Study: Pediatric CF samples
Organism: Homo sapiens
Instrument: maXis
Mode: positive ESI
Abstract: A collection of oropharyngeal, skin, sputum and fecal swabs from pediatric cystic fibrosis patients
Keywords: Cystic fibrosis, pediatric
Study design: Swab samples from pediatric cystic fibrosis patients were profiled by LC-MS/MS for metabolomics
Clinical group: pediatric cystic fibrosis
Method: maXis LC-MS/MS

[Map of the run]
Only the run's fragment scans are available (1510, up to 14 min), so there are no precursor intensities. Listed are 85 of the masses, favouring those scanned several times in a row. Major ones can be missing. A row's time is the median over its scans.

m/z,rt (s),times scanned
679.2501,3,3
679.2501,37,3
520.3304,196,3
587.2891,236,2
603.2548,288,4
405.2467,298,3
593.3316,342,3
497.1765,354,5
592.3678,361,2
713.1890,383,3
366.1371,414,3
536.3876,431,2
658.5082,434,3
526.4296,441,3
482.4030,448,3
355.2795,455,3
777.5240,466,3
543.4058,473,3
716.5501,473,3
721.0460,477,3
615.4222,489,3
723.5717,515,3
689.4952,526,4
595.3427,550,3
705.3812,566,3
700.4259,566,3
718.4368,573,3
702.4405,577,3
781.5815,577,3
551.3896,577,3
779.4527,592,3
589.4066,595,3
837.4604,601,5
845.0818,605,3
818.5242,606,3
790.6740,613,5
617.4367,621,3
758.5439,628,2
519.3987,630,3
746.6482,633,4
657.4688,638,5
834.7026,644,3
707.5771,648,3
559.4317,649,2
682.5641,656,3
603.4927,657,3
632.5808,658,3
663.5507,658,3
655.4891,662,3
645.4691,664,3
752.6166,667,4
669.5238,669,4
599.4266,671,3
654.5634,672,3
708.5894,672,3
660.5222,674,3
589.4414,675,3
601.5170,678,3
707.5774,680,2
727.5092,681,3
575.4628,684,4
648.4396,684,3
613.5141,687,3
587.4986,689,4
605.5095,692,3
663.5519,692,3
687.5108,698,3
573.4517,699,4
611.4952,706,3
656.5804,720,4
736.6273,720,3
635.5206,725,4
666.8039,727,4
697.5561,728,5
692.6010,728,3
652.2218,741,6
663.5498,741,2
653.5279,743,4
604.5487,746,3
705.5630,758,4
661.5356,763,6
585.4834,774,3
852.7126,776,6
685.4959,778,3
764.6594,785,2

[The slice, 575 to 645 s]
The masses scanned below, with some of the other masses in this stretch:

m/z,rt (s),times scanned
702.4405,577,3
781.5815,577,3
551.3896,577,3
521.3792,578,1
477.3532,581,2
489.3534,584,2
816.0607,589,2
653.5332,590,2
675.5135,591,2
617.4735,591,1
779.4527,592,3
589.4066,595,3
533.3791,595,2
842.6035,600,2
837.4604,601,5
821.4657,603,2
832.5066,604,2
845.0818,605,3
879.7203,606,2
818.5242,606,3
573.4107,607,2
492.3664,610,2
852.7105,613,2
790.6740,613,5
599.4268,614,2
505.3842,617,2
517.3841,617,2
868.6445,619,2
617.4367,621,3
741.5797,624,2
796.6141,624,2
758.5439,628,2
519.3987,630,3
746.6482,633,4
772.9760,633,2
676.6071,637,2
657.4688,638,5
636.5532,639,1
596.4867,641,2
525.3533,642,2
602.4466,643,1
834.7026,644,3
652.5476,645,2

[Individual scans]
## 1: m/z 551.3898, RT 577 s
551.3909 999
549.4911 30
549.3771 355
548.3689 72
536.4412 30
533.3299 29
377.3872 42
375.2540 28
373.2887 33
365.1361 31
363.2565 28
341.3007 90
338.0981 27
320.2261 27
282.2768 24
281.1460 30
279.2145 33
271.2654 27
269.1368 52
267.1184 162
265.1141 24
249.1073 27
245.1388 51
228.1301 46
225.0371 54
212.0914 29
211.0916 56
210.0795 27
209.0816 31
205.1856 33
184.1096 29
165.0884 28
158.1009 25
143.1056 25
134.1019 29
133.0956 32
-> Best ion formula, uncertain: C30H56NaO7+. This ion alone may not settle the call.

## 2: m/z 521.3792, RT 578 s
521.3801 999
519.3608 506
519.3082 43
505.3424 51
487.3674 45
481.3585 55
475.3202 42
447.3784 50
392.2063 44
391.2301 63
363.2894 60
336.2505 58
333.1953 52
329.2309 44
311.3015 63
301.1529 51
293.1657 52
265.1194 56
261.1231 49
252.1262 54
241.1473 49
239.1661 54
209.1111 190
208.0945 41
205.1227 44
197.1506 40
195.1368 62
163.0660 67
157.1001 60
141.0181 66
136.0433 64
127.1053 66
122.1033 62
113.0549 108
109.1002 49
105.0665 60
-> By mass alone: 157.1001 C12H13+, 141.0181 C6H5O4+, 109.1002 C8H13+.

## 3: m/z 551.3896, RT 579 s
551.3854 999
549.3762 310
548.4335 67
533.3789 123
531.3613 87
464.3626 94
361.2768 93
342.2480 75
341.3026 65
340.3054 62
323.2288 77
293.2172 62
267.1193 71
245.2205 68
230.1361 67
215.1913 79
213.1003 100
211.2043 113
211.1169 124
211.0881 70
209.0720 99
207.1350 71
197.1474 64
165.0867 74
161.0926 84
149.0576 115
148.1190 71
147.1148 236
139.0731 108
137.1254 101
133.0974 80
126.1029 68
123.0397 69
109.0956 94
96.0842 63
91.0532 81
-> Precursor loses H2O to 533.3789. By mass alone: 91.0532 C7H7+.

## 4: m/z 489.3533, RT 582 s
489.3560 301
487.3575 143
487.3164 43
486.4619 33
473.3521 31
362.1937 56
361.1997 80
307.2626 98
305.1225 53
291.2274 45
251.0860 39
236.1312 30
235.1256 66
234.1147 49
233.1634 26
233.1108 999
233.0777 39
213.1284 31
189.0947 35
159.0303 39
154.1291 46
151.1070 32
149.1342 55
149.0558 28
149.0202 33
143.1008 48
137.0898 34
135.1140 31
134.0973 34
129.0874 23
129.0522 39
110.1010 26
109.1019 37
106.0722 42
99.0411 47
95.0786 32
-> Ion formula C28H50NaO5+; adduct and structure open. A better scan would help confirm this. Much of the strong signal is not assigned to this ion.

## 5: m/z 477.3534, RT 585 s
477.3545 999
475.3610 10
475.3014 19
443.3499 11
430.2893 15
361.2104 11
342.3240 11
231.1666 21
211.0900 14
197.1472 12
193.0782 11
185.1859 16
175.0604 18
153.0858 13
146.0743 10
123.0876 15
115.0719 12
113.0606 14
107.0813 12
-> Best ion formula, uncertain: C29H49O5+. A better scan would help confirm this.

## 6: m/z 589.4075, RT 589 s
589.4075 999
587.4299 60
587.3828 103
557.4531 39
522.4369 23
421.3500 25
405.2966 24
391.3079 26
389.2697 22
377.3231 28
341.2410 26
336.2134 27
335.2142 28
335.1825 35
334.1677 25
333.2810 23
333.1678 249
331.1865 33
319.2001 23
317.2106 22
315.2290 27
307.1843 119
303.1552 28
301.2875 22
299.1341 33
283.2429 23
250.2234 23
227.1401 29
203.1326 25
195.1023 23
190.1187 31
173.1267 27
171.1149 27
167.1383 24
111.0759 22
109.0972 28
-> Best ion formula, uncertain: C35H57O7+. A better scan would help confirm this.

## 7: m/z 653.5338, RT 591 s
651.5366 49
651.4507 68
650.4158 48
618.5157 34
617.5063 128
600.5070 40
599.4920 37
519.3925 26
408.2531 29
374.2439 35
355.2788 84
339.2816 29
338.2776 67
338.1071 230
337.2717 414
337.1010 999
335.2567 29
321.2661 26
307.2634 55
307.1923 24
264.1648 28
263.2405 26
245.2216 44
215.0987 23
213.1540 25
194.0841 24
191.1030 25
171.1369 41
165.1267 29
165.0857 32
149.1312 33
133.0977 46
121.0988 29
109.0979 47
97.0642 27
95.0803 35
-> Best ion formula, uncertain: C39H73O7+.

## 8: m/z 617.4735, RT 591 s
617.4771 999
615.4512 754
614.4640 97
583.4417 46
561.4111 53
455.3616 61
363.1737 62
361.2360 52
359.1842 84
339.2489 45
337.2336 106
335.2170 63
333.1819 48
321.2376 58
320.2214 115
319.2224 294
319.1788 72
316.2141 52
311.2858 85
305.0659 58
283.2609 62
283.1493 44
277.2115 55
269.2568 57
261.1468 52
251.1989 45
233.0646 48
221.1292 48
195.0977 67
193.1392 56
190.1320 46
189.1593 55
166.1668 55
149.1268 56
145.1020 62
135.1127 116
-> Best ion formula, uncertain: C36H66NaO6+. A better scan would help confirm this.

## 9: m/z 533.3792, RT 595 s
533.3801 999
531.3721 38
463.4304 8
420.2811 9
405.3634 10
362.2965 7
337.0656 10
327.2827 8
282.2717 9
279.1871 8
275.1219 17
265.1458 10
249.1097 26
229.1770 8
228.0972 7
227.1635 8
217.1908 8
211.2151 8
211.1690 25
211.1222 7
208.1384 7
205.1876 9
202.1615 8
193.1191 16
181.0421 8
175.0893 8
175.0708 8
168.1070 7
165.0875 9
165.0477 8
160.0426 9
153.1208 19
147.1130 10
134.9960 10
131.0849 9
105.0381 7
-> Best ion formula, uncertain: C30H54NaO6+. This ion alone may not settle the call.

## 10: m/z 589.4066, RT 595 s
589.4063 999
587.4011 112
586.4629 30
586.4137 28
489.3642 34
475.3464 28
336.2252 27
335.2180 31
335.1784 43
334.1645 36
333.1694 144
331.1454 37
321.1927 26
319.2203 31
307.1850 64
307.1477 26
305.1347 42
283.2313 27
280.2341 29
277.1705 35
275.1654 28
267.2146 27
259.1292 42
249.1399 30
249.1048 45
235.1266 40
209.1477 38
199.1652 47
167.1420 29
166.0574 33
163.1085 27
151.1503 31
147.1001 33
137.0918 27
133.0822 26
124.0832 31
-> Best ion formula, uncertain: C35H57O7+. A better scan would help confirm this.

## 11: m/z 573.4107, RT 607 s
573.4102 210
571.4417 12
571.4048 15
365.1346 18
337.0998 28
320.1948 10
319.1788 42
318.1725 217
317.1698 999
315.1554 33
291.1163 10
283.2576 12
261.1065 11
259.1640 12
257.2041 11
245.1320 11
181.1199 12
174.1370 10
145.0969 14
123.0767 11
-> C33H58NaO6+; most likely C33H58O6 as [M+Na]+. No structure assigned. Estimated probability 0.90.
Annotated peaks: 317.1698 C17H26NaO4+

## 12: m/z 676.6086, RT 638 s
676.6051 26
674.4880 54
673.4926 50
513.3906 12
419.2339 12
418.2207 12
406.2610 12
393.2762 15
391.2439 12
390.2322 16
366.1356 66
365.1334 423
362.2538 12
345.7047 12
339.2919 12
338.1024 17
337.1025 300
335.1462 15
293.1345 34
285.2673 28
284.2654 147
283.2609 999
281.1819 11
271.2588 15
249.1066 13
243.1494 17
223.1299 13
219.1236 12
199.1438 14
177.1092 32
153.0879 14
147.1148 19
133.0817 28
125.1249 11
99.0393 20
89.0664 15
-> Likely CCCCCCCCCCCCCCCC(=O)OCCOCCOCCOCCOCCOCCCCCCCCCCCCC or a close isomer (C39H78O7, [M+NH4]+). Estimated probability 0.71.
Annotated peaks: 283.2609 C18H35O2+ | 676.6051 C39H82NO7+ (precursor)

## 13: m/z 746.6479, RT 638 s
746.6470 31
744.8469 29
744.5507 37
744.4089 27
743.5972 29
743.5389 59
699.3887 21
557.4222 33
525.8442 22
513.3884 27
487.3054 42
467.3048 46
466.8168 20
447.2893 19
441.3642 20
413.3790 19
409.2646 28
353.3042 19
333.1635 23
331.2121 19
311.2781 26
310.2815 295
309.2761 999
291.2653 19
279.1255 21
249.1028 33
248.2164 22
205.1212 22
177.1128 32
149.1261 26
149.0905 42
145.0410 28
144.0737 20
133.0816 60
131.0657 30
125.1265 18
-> Best ion formula, uncertain: C43H88NO8+. This ion alone may not settle the call.

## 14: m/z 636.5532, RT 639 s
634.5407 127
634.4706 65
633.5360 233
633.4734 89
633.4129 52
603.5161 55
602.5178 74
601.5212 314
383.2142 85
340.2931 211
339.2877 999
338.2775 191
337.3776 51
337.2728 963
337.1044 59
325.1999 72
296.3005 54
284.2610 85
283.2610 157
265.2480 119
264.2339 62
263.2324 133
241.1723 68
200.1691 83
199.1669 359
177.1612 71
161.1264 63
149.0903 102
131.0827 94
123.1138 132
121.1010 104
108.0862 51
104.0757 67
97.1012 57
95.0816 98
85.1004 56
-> [M+NH4]+ of DG 18:1_18:2, C39H70O5 (rule-based lipid annotation). Double-bond positions are not determined.
Annotated peaks: 85.1004 C6H13+ | 97.1012 C7H13+ | 121.1010 C9H13+ | 283.2610 C18H35O2+ | 325.1999 C18H29O5+ | 337.2728 C21H37O3+ | 339.2877 C21H39O3+

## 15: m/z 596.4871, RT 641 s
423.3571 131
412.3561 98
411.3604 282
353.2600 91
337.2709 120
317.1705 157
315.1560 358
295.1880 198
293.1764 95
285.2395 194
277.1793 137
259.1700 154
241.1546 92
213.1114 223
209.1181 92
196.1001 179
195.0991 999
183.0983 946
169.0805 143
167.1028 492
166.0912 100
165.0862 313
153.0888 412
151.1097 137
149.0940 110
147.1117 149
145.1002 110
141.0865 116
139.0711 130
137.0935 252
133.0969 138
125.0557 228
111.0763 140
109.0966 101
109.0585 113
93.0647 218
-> Ion formula C35H66NO6+; adduct and structure open. A better scan would help confirm this. Much of the strong signal is not assigned to this ion.

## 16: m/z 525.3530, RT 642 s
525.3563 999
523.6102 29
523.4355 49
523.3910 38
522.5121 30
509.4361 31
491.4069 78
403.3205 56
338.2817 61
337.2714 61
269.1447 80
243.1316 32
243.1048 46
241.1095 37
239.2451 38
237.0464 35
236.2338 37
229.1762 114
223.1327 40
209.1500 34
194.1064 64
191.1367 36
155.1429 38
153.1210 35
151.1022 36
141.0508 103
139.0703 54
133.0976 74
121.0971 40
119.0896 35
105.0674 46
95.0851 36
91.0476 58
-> Best ion formula, uncertain: C31H50NaO5+. A better scan would help confirm this.

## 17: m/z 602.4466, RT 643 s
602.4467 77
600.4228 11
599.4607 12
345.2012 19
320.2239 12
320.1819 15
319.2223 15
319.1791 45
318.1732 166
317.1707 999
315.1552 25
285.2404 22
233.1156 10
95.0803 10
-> Unknown.

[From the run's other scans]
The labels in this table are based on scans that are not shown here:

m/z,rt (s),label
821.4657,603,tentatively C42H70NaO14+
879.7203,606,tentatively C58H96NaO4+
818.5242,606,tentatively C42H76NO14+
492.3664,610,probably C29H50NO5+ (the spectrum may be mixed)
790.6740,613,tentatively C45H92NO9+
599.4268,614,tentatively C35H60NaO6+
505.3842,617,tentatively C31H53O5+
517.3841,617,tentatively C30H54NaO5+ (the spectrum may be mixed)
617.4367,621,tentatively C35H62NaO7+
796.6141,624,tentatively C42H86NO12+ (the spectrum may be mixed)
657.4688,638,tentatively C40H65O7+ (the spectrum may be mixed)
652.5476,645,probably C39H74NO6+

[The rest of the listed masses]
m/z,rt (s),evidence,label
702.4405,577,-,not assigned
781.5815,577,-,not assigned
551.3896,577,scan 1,tentatively C30H56NaO7+
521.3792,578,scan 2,not assigned
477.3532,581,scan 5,tentatively C29H49O5+
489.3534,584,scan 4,probably C28H50NaO5+ (the spectrum may be mixed)
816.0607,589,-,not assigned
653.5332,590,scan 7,tentatively C39H73O7+
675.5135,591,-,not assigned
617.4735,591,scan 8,tentatively C36H66NaO6+
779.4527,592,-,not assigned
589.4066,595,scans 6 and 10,tentatively C35H57O7+
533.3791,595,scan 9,tentatively C30H54NaO6+
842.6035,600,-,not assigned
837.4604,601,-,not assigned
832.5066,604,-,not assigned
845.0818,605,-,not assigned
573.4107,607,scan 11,probably C33H58O6 [M+Na]+
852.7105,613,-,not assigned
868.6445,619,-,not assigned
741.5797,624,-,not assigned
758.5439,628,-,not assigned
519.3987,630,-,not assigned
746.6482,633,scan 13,tentatively C43H88NO8+
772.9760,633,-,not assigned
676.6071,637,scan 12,"likely CCCCCCCCCCCCCCCC(=O)OCCOCCOCCOCCOCCOCCCCCCCCCCCCC or an isomer, C39H78O7 [M+NH4]+, usually a lab contaminant"
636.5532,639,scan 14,"DG 18:1_18:2, C39H70O5 [M+NH4]+"
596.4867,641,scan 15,probably C35H66NO6+ (the spectrum may be mixed)
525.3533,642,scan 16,tentatively C31H50NaO5+
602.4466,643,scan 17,not assigned
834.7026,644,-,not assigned